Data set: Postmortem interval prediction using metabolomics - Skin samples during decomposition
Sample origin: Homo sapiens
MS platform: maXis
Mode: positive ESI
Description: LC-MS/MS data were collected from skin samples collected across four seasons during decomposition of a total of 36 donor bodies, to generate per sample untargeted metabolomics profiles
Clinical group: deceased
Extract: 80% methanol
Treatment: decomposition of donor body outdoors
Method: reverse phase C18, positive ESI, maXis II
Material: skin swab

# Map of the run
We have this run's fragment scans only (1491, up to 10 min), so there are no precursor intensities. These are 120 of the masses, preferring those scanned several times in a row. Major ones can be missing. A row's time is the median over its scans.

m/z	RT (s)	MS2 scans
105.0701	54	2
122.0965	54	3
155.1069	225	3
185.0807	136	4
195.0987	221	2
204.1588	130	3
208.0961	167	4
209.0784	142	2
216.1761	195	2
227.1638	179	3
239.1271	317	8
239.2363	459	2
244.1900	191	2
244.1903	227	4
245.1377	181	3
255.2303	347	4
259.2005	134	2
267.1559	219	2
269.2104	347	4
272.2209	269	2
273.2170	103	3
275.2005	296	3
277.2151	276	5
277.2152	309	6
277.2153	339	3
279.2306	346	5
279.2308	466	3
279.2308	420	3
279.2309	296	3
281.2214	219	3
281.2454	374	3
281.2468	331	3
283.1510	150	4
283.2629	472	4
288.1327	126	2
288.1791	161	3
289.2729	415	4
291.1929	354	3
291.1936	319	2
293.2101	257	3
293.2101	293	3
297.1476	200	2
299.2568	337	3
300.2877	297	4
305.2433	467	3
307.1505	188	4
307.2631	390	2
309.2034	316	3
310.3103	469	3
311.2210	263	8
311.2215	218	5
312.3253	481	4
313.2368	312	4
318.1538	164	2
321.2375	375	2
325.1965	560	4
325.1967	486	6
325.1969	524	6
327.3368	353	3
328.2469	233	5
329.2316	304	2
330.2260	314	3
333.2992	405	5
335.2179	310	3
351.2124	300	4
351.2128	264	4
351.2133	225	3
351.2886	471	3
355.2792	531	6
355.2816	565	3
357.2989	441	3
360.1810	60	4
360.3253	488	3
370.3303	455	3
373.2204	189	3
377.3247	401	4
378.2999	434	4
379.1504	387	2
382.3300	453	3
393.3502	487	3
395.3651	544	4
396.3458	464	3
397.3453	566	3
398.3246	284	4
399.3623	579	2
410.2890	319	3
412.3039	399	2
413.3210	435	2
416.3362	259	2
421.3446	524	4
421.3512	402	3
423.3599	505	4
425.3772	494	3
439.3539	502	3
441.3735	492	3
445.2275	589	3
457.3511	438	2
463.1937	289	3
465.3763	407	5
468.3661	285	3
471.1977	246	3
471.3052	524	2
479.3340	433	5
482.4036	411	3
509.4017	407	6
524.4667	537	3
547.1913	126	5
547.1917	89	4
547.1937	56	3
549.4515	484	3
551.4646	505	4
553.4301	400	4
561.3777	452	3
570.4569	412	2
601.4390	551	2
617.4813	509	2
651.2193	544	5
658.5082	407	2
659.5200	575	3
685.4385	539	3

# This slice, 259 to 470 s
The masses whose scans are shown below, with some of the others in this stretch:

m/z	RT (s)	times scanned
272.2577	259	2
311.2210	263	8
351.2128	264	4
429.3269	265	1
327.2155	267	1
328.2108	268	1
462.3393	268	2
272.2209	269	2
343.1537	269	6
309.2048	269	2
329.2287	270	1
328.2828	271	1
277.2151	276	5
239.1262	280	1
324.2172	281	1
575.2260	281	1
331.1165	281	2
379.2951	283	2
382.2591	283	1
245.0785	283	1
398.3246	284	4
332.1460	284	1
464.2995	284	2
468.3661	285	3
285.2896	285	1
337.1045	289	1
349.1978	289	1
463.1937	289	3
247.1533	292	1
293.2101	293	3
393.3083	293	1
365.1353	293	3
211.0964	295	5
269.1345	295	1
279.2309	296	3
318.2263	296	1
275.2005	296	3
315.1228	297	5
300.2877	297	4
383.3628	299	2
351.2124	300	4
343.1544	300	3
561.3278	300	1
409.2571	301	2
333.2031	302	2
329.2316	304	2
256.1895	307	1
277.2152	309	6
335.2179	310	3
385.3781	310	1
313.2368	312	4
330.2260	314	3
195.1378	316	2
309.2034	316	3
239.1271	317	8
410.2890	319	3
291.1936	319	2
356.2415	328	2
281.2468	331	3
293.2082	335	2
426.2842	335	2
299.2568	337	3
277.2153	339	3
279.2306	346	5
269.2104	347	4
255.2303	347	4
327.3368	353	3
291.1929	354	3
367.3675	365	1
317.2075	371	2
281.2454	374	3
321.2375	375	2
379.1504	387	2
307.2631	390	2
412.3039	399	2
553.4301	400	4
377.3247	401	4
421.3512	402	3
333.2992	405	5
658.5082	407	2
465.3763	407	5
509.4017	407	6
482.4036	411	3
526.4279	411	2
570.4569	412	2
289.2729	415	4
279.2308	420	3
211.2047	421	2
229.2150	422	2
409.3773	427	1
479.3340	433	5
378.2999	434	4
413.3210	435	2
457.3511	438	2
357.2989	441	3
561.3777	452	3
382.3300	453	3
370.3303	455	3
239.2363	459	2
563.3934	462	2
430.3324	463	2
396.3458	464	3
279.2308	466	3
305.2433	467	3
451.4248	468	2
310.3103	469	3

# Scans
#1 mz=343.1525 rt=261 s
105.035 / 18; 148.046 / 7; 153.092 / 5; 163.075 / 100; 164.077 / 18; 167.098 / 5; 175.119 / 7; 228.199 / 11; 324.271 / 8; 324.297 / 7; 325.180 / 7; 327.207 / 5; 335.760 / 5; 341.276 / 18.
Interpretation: [M+H]+ of C20H22O5; best candidate, uncertain: Di(propylene glycol) dibenzoate, CC(COCC(C)OC(=O)c1ccccc1)OC(=O)c1ccccc1.
Annotated peaks:
m/z 163.075 C10H11O2+
m/z 153.092 C9H13O2+
m/z 105.035 C7H5O+
Chance of each structure for C20H22O5 [M+H]+:
Di(propylene glycol) dibenzoate, CC(COCC(C)OC(=O)c1ccccc1)OC(=O)c1ccccc1 (0.52)
2-(2-benzoyloxypropoxy)propyl benzoate, CC(COC(=O)c1ccccc1)OCC(C)OC(=O)c1ccccc1 (0.06)
3-(3-benzoyloxypropoxy)propyl benzoate, O=C(OCCCOCCCOC(=O)c1ccccc1)c1ccccc1 (0.04)
other (0.38)

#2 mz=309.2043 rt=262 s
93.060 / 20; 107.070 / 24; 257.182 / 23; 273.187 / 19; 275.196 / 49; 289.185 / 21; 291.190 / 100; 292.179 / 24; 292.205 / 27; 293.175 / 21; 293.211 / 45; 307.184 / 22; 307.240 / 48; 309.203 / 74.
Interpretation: Ion formula probably C18H29O4+. This scan alone may not settle the call.

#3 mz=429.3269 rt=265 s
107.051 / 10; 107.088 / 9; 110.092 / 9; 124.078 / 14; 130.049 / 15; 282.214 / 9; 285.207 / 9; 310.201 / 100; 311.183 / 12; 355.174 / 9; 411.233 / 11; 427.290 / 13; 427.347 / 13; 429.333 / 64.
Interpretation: Ion formula probably C23H45N2O5+. This scan alone may not settle the call.

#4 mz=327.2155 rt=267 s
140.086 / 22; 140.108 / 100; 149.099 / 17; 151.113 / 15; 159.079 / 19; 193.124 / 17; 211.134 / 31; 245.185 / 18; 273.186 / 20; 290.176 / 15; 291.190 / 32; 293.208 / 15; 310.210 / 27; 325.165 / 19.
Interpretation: Ion formula probably C18H31O5+. This scan alone may not settle the call. Some main peaks are unassigned, so the spectrum may be mixed.

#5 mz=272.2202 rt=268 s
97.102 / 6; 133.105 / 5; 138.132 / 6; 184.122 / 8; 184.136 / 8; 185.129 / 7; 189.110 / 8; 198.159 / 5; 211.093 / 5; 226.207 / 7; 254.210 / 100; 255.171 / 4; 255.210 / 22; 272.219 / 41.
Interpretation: Ion C15H30NO3+, likely [M+H]+ of C15H29NO3; structure open.
Annotated peaks:
m/z 254.210 C15H28NO2+
m/z 97.102 C7H13+

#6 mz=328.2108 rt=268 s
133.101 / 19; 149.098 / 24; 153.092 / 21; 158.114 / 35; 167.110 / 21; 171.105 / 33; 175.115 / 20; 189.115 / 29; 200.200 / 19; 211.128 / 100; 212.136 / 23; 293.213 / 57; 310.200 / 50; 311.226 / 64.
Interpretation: Ion formula probably C17H30NO5+. Some main peaks are unassigned, so the spectrum may be mixed.

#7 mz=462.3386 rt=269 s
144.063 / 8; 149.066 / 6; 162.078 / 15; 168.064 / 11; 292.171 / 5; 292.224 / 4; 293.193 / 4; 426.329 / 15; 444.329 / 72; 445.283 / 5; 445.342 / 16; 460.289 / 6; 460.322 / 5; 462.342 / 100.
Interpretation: Composition C24H48NO7+; not identified further. This scan alone may not settle the call.
Annotated peaks:
m/z 462.342 C24H48NO7+ (precursor)
m/z 444.329 C24H46NO6+
m/z 168.064 C8H10NO3+
m/z 162.078 C6H12NO4+

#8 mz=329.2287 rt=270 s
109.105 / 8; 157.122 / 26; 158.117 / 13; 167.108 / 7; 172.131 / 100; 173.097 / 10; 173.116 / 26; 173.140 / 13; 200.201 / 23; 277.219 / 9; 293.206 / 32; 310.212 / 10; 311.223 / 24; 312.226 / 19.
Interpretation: Ion formula probably C18H33O5+. This scan alone may not settle the call.

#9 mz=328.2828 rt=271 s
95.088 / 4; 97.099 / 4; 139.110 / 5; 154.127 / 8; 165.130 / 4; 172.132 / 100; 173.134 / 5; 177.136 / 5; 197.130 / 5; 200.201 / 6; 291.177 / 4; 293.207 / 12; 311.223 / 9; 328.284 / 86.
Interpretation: Ion C19H38NO3+, likely [M+H]+ of C19H37NO3; structure open.
Annotated peaks:
m/z 328.284 C19H38NO3+ (precursor)
m/z 200.201 C12H26NO+
m/z 172.132 C9H18NO2+

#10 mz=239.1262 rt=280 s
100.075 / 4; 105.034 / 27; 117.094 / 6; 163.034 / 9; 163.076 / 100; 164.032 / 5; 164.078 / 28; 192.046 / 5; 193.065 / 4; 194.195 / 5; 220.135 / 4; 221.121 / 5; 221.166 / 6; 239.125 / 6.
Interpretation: Ion C13H19O4+, likely [M+H]+ of C13H18O4; structure open. Likely class: Benzene and substituted derivatives. This scan alone may not settle the call.
Annotated peaks:
m/z 239.125 C13H19O4+ (precursor)
m/z 163.076 C10H11O2+
m/z 105.034 C7H5O+
Chance of each structure for C13H18O4 [M+H]+:
1-(2-hydroxypropoxy)propan-2-yl benzoate, CC(O)COCC(C)OC(=O)c1ccccc1 (0.17)
1-(1-hydroxypropan-2-yloxy)propan-2-yl benzoate, CC(CO)OCC(C)OC(=O)c1ccccc1 (0.08)
2-(2-hydroxypropoxy)propyl benzoate, CC(O)COC(C)COC(=O)c1ccccc1 (0.08)
3-(3-hydroxypropoxy)propyl benzoate, O=C(OCCCOCCCO)c1ccccc1 (0.05)
2-(1-hydroxypropan-2-yloxy)propyl benzoate, CC(CO)OC(C)COC(=O)c1ccccc1 (0.04)
other (0.58)

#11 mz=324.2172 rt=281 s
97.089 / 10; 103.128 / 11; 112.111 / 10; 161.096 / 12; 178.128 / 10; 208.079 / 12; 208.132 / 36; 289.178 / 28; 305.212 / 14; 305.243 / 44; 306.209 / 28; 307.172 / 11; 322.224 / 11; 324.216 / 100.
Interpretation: Ion formula probably C18H30NO4+. This scan alone may not settle the call.

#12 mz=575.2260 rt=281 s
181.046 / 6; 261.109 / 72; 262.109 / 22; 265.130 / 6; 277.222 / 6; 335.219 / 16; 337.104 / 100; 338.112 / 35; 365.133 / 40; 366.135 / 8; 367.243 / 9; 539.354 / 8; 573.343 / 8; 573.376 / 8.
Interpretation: Ion C31H36NaO9+, likely [M+Na]+ of C31H36O9; structure open.
Annotated peaks:
m/z 365.133 C20H22NaO5+
m/z 265.130 C11H21O7+
m/z 181.046 C7H10NaO4+

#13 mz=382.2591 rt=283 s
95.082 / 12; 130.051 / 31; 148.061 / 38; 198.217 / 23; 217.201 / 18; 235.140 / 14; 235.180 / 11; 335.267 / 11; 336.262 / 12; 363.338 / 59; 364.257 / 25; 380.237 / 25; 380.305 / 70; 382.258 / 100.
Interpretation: Composition C21H36NO5+; not identified further. This scan alone may not settle the call.

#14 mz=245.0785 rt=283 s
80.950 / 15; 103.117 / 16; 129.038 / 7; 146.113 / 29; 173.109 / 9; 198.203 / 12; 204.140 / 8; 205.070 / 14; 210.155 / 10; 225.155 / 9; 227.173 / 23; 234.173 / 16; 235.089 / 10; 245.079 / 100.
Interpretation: Ion formula probably C12H14NaO4+. This ion alone may not settle the call. Some main peaks are unassigned, so the spectrum may be mixed.

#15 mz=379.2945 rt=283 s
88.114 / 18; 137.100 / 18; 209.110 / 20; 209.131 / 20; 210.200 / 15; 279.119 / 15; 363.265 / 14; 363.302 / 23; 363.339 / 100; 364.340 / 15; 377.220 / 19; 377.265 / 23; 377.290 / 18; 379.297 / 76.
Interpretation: Small ions: 88.114 C5H14N+. No confident formula. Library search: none.

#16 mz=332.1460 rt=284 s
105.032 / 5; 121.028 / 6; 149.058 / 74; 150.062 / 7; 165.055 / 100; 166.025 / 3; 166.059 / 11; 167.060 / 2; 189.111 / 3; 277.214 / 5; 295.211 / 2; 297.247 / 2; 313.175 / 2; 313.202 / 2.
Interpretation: Ion formula probably C18H22NO5+. This scan alone may not settle the call.
Annotated peaks:
m/z 165.055 C9H9O3+
m/z 121.028 C7H5O2+
m/z 105.032 C7H5O+

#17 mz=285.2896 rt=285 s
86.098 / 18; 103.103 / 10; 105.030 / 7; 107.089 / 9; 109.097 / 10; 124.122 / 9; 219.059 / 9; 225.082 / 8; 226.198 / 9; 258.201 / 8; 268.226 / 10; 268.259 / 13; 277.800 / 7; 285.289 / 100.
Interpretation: Ion formula probably C17H37N2O+. This scan alone may not settle the call.

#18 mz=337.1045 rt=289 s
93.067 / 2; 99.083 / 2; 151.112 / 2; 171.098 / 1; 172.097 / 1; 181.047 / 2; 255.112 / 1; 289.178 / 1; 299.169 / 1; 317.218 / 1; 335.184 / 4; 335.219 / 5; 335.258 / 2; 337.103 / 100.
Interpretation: Composition C18H18NaO5+; not identified further. This ion alone may not settle the call.

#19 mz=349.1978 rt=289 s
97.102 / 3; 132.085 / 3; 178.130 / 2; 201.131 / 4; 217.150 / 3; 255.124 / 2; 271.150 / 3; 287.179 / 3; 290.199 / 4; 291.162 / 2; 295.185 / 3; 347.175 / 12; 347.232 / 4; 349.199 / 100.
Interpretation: Ion formula probably C18H30NaO5+. This ion alone may not settle the call.

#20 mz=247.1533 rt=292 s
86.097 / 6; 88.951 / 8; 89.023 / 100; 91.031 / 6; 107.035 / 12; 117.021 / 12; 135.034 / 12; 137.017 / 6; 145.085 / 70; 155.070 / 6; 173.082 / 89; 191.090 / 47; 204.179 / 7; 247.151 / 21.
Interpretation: Likely dibutyl (s)-malate, CCCCOC(=O)CC(O)C(=O)OCCCC (C12H22O5, [M+H]+).
Annotated peaks:
m/z 191.090 C8H15O5+
m/z 173.082 C8H13O4+
m/z 145.085 C7H13O3+
m/z 107.035 C3H7O4+
m/z 89.023 C3H5O3+
Chance of each structure for C12H22O5 [M+H]+:
dibutyl (s)-malate, CCCCOC(=O)CC(O)C(=O)OCCCC (0.71)
other (0.29)

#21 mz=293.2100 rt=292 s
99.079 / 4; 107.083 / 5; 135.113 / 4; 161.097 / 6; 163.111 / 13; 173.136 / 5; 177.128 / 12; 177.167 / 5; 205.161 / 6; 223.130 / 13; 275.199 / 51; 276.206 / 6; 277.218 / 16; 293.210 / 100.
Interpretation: Ion formula probably C18H29O3+.
Annotated peaks:
m/z 293.210 C18H29O3+ (precursor)
m/z 275.199 C18H27O2+
m/z 205.161 C14H21O+
m/z 177.128 C12H17O+
m/z 163.111 C11H15O+
m/z 161.097 C11H13O+
m/z 99.079 C6H11O+

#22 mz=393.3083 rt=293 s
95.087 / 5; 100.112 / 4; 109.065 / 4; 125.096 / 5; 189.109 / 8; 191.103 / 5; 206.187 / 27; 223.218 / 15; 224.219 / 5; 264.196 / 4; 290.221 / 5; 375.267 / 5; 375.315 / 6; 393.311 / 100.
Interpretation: Small ions: 100.112 C6H14N+, 95.087 C7H11+. No confident formula. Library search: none.

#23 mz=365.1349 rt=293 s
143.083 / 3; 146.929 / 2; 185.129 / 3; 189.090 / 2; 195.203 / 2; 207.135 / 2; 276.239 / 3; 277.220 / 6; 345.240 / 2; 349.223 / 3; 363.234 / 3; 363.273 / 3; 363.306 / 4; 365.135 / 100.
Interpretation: Composition C20H22NaO5+; not identified further. This ion alone may not settle the call.

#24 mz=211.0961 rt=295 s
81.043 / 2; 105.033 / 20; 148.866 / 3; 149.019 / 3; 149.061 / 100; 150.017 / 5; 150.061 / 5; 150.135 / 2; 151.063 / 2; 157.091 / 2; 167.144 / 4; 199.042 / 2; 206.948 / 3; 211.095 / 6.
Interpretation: Likely 2-(2-Hydroxyethoxy)ethyl benzoate, O=C(OCCOCCO)c1ccccc1 (C11H14O4, [M+H]+). Likely class: Benzene and substituted derivatives. This scan alone may not settle the call.
Annotated peaks:
m/z 211.095 C11H15O4+ (precursor)
m/z 149.061 C9H9O2+ (*CCOC(=O)c1ccccc1)
m/z 105.033 C7H5O+ benzoyl
Chance of each structure for C11H14O4 [M+H]+:
2-(2-Hydroxyethoxy)ethyl benzoate, O=C(OCCOCCO)c1ccccc1 (0.76)
other (0.24)

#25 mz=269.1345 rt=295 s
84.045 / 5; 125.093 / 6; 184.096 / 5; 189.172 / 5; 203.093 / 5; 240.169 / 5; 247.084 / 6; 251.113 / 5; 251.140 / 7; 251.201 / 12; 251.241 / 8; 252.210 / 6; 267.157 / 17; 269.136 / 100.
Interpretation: Elutes with scan 20, and the two masses fit one molecule, C12H22O5, as [M+H]+ there and [M+Na]+ here. Going by this scan only: Small ions: 84.045 C4H6NO+. Possible markers: 84.045 (glutamate or glutamine fragment). No confident formula. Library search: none.

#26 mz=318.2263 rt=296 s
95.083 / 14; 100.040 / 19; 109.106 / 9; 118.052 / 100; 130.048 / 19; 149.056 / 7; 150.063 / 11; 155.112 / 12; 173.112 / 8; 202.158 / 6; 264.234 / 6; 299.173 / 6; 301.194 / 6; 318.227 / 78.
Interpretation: Ion formula probably C16H32NO5+. This scan alone may not settle the call. Some main peaks are unassigned, so the spectrum may be mixed.

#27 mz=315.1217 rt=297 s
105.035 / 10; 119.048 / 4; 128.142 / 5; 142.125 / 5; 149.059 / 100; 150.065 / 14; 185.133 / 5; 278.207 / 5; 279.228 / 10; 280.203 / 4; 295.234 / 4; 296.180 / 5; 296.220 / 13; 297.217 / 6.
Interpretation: Ion formula probably C18H19O5+.
Annotated peaks:
m/z 185.133 C14H17+
m/z 149.059 C9H9O2+
m/z 119.048 C8H7O+
m/z 105.035 C7H5O+
Chance of each structure for C18H18O5 [M+H]+:
Diethylene glycol dibenzoate, O=C(OCCOCCOC(=O)c1ccccc1)c1ccccc1 (0.40)
other (0.60)

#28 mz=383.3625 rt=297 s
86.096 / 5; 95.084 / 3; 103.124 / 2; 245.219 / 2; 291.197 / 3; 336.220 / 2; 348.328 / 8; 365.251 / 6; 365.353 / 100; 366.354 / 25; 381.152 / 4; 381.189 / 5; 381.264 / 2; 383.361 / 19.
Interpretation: Ion formula probably C23H47N2O2+.
Annotated peaks:
m/z 383.361 C23H47N2O2+ (precursor)
m/z 365.353 C23H45N2O+
m/z 348.328 C23H42NO+
m/z 86.096 C5H12N+
Chance of each structure for C23H46N2O2 [M+H]+:
N-[3-(dimethylamino)propyl]-12-hydroxyoctadec-9-enamide, CCCCCCC(O)CC=CCCCCCCCC(=O)NCCCN(C)C (0.19)
12-hydroxy-N',N'-dimethyl-N-propyloctadec-9-enehydrazide, CCCCCCC(O)CC=CCCCCCCCC(=O)N(CCC)N(C)C (0.03)
other (0.78)

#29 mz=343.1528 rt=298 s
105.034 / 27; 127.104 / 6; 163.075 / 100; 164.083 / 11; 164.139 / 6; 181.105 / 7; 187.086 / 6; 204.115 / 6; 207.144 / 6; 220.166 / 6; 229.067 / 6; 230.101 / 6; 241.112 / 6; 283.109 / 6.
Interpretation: [M+H]+ of C20H22O5; best candidate, uncertain: Di(propylene glycol) dibenzoate, CC(COCC(C)OC(=O)c1ccccc1)OC(=O)c1ccccc1. Likely class: Benzene and substituted derivatives.
Annotated peaks:
m/z 229.067 C17H9O+
m/z 163.075 C10H11O2+
m/z 105.034 C7H5O+
Chance of each structure for C20H22O5 [M+H]+:
Di(propylene glycol) dibenzoate, CC(COCC(C)OC(=O)c1ccccc1)OC(=O)c1ccccc1 (0.55)
2-(2-benzoyloxypropoxy)propyl benzoate, CC(COC(=O)c1ccccc1)OCC(C)OC(=O)c1ccccc1 (0.08)
3-(3-benzoyloxypropoxy)propyl benzoate, O=C(OCCCOCCCOC(=O)c1ccccc1)c1ccccc1 (0.06)
other (0.31)

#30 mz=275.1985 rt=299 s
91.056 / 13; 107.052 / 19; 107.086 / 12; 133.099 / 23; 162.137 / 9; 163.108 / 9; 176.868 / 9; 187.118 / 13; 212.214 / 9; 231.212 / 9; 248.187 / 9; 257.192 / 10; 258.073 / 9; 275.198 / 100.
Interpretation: Composition C18H27O2+; not identified further. This scan alone may not settle the call.

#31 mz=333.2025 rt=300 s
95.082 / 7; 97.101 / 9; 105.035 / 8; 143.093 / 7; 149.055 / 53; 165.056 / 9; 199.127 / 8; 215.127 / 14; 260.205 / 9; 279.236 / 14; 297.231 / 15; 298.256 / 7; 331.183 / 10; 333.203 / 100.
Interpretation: Ion formula probably C20H29O4+. This scan alone may not settle the call.

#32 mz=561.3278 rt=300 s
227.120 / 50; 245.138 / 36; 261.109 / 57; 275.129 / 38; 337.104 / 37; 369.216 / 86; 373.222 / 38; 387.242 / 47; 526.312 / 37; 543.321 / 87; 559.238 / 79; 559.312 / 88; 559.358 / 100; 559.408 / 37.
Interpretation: Ion formula probably C28H49O11+. This scan alone may not settle the call.

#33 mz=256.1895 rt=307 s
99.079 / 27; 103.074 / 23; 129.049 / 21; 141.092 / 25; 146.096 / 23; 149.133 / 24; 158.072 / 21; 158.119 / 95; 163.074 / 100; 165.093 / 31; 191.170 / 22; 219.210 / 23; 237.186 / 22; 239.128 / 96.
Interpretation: Small ions: 158.119 C8H16NO2+, 149.133 C11H17+. No confident formula. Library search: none.

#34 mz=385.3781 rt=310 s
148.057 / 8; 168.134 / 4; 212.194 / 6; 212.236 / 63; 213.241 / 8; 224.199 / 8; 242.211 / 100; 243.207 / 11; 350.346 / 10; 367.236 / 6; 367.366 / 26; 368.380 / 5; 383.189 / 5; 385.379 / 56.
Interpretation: Neutral losses: H2O to 367.366. Ranked ion formulas (unconfirmed): C23H49N2O2+ 0.84. The first would be C23H48N2O2 as [M+H]+. If C23H49N2O2+: fragment formulas: 367.366 C23H47N2O+, 243.207 C13H27N2O2+, 242.211 C14H28NO2+, 212.236 C14H30N+. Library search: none.

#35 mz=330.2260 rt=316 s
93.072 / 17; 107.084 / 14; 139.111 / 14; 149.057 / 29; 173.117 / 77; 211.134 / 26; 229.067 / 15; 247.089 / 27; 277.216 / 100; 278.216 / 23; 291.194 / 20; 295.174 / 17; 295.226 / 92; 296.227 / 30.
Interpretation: Composition C17H32NO5+; not identified further. This scan alone may not settle the call. Some main peaks are unassigned, so the spectrum may be mixed.

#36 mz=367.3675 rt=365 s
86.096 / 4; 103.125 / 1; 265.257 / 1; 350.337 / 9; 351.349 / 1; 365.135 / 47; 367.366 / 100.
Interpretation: Ion C23H47N2O+, likely [M+H]+ of C23H46N2O; structure open.

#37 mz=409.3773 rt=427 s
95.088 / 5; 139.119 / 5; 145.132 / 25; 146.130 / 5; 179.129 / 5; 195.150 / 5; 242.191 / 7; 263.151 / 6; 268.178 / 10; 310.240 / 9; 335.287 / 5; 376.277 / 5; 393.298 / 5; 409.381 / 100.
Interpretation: Small ions: 146.130 C6H16N3O+. No confident formula. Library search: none.

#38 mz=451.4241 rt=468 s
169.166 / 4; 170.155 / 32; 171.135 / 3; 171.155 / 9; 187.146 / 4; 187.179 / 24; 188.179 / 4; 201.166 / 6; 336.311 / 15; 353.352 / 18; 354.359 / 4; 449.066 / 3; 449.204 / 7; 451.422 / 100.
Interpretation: Ion formula probably C28H55N2O2+.
Annotated peaks:
m/z 451.422 C28H55N2O2+ (precursor)
m/z 353.352 C22H45N2O+
m/z 201.166 C15H21+
m/z 187.179 C10H23N2O+
m/z 187.146 C14H19+
m/z 170.155 C10H20NO+
Chance of each structure for C28H54N2O2 [M+H]+:
N-[2-(octylamino)-2-oxoethyl]octadec-9-enamide, CCCCCCCCC=CCCCCCCCC(=O)NCC(=O)NCCCCCCCC (0.33)
other (0.67)

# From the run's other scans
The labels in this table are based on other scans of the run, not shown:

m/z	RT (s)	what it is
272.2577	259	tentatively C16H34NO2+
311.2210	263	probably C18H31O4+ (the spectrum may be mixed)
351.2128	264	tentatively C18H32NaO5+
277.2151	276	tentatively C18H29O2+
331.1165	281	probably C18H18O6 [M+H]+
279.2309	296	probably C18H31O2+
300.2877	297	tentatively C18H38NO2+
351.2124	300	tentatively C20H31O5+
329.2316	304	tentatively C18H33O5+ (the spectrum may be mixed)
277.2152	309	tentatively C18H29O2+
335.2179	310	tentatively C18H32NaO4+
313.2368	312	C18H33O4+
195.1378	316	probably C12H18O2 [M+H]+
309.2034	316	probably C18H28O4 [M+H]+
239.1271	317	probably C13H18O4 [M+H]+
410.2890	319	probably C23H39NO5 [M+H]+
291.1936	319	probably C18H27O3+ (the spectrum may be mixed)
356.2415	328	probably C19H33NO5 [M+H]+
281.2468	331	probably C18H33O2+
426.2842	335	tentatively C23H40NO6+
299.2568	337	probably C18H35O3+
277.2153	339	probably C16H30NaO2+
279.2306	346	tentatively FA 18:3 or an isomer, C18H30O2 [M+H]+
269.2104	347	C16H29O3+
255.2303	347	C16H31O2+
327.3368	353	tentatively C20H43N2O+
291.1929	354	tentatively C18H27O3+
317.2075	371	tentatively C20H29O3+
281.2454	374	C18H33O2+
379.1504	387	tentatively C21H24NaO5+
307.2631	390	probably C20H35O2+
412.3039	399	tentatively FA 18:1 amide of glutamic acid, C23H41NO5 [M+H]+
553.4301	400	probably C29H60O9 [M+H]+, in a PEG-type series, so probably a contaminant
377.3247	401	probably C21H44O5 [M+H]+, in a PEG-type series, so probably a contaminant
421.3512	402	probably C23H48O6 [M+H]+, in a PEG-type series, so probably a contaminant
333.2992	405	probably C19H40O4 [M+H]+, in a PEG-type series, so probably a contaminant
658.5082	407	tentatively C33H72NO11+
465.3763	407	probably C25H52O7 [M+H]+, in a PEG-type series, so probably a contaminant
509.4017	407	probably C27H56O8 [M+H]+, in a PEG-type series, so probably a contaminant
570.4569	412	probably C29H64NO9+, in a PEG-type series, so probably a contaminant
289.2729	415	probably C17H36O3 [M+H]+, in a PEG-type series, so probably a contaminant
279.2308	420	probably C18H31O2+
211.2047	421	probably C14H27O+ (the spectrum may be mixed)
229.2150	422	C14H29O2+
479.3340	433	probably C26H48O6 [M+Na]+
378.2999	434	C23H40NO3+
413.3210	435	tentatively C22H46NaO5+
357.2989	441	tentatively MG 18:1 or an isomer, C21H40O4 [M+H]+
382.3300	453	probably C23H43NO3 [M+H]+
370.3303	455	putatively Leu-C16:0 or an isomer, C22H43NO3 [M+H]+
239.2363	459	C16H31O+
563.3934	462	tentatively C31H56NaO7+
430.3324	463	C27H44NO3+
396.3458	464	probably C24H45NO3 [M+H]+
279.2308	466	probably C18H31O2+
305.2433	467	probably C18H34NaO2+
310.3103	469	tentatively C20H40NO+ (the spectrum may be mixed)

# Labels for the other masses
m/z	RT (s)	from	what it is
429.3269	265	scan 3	tentatively C23H45N2O5+
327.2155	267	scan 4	tentatively C18H31O5+ (the spectrum may be mixed)
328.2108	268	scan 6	tentatively C17H30NO5+ (the spectrum may be mixed)
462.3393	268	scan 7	probably C24H48NO7+
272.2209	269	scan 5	probably C15H29NO3 [M+H]+
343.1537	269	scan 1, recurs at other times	tentatively Di(propylene glycol) dibenzoate, C20H22O5 [M+H]+, usually a lab contaminant (perhaps background, or a peak's tail)
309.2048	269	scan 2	tentatively C18H29O4+
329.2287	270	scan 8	tentatively C18H33O5+
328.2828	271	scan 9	probably C19H37NO3 [M+H]+
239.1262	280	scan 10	probably C13H18O4 [M+H]+
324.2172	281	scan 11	tentatively C18H30NO4+
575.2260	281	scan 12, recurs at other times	probably C31H36O9 [M+Na]+ (perhaps background, or a peak's tail)
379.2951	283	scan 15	unlabelled
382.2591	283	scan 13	probably C21H36NO5+
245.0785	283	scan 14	tentatively C12H14NaO4+ (the spectrum may be mixed)
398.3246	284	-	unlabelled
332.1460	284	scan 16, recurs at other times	tentatively C18H22NO5+ (perhaps background, or a peak's tail)
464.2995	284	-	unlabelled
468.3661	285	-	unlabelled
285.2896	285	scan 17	tentatively C17H37N2O+
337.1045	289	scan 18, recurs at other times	probably C18H18NaO5+ (perhaps background, or a peak's tail)
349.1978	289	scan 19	tentatively C18H30NaO5+
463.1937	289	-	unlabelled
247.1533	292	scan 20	likely dibutyl (s)-malate, C12H22O5 [M+H]+, usually a lab contaminant
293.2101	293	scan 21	tentatively C18H29O3+
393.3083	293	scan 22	unlabelled
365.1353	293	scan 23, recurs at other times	probably C20H22NaO5+ (perhaps background, or a peak's tail)
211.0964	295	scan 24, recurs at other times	likely 2-(2-Hydroxyethoxy)ethyl benzoate, C11H14O4 [M+H]+, usually a lab contaminant (perhaps background, or a peak's tail)
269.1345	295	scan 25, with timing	probably [M+Na]+ of the molecule that gives 247.1533 (likely dibutyl (s)-malate), usually a lab contaminant
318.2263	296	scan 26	tentatively C16H32NO5+ (the spectrum may be mixed)
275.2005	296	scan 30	probably C18H27O2+
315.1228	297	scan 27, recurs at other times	tentatively C18H19O5+ (perhaps background, or a peak's tail)
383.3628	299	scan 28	tentatively C23H47N2O2+
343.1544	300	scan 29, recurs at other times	tentatively Di(propylene glycol) dibenzoate, C20H22O5 [M+H]+, usually a lab contaminant (perhaps background, or a peak's tail)
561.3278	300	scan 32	tentatively C28H49O11+
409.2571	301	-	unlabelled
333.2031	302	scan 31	tentatively C20H29O4+
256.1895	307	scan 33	unlabelled
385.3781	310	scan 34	unlabelled
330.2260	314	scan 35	probably C17H32NO5+ (the spectrum may be mixed)
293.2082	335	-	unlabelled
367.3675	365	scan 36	probably C23H46N2O [M+H]+
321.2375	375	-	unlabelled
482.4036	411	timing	probably [M+NH4]+ of the molecule that gives 465.3763 (C25H52O7), in a PEG-type series, so probably a contaminant
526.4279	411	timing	probably [M+NH4]+ of the molecule that gives 509.4017 (C27H56O8), in a PEG-type series, so probably a contaminant
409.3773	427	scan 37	unlabelled
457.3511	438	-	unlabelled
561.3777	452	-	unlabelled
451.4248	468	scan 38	tentatively C28H55N2O2+

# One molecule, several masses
- At 292 s, 2 masses probably come from one molecule, likely dibutyl (s)-malate (C12H22O5), usually a lab contaminant: 247.1533 [M+H]+ and 269.1345 [M+Na]+.
- At 407 s, 2 masses probably come from one molecule, C25H52O7, in a PEG-type series, so probably a contaminant: 465.3763 [M+H]+ and 482.4036 [M+NH4]+.
- At 407 s, 2 masses probably come from one molecule, C27H56O8, in a PEG-type series, so probably a contaminant: 509.4017 [M+H]+ and 526.4279 [M+NH4]+.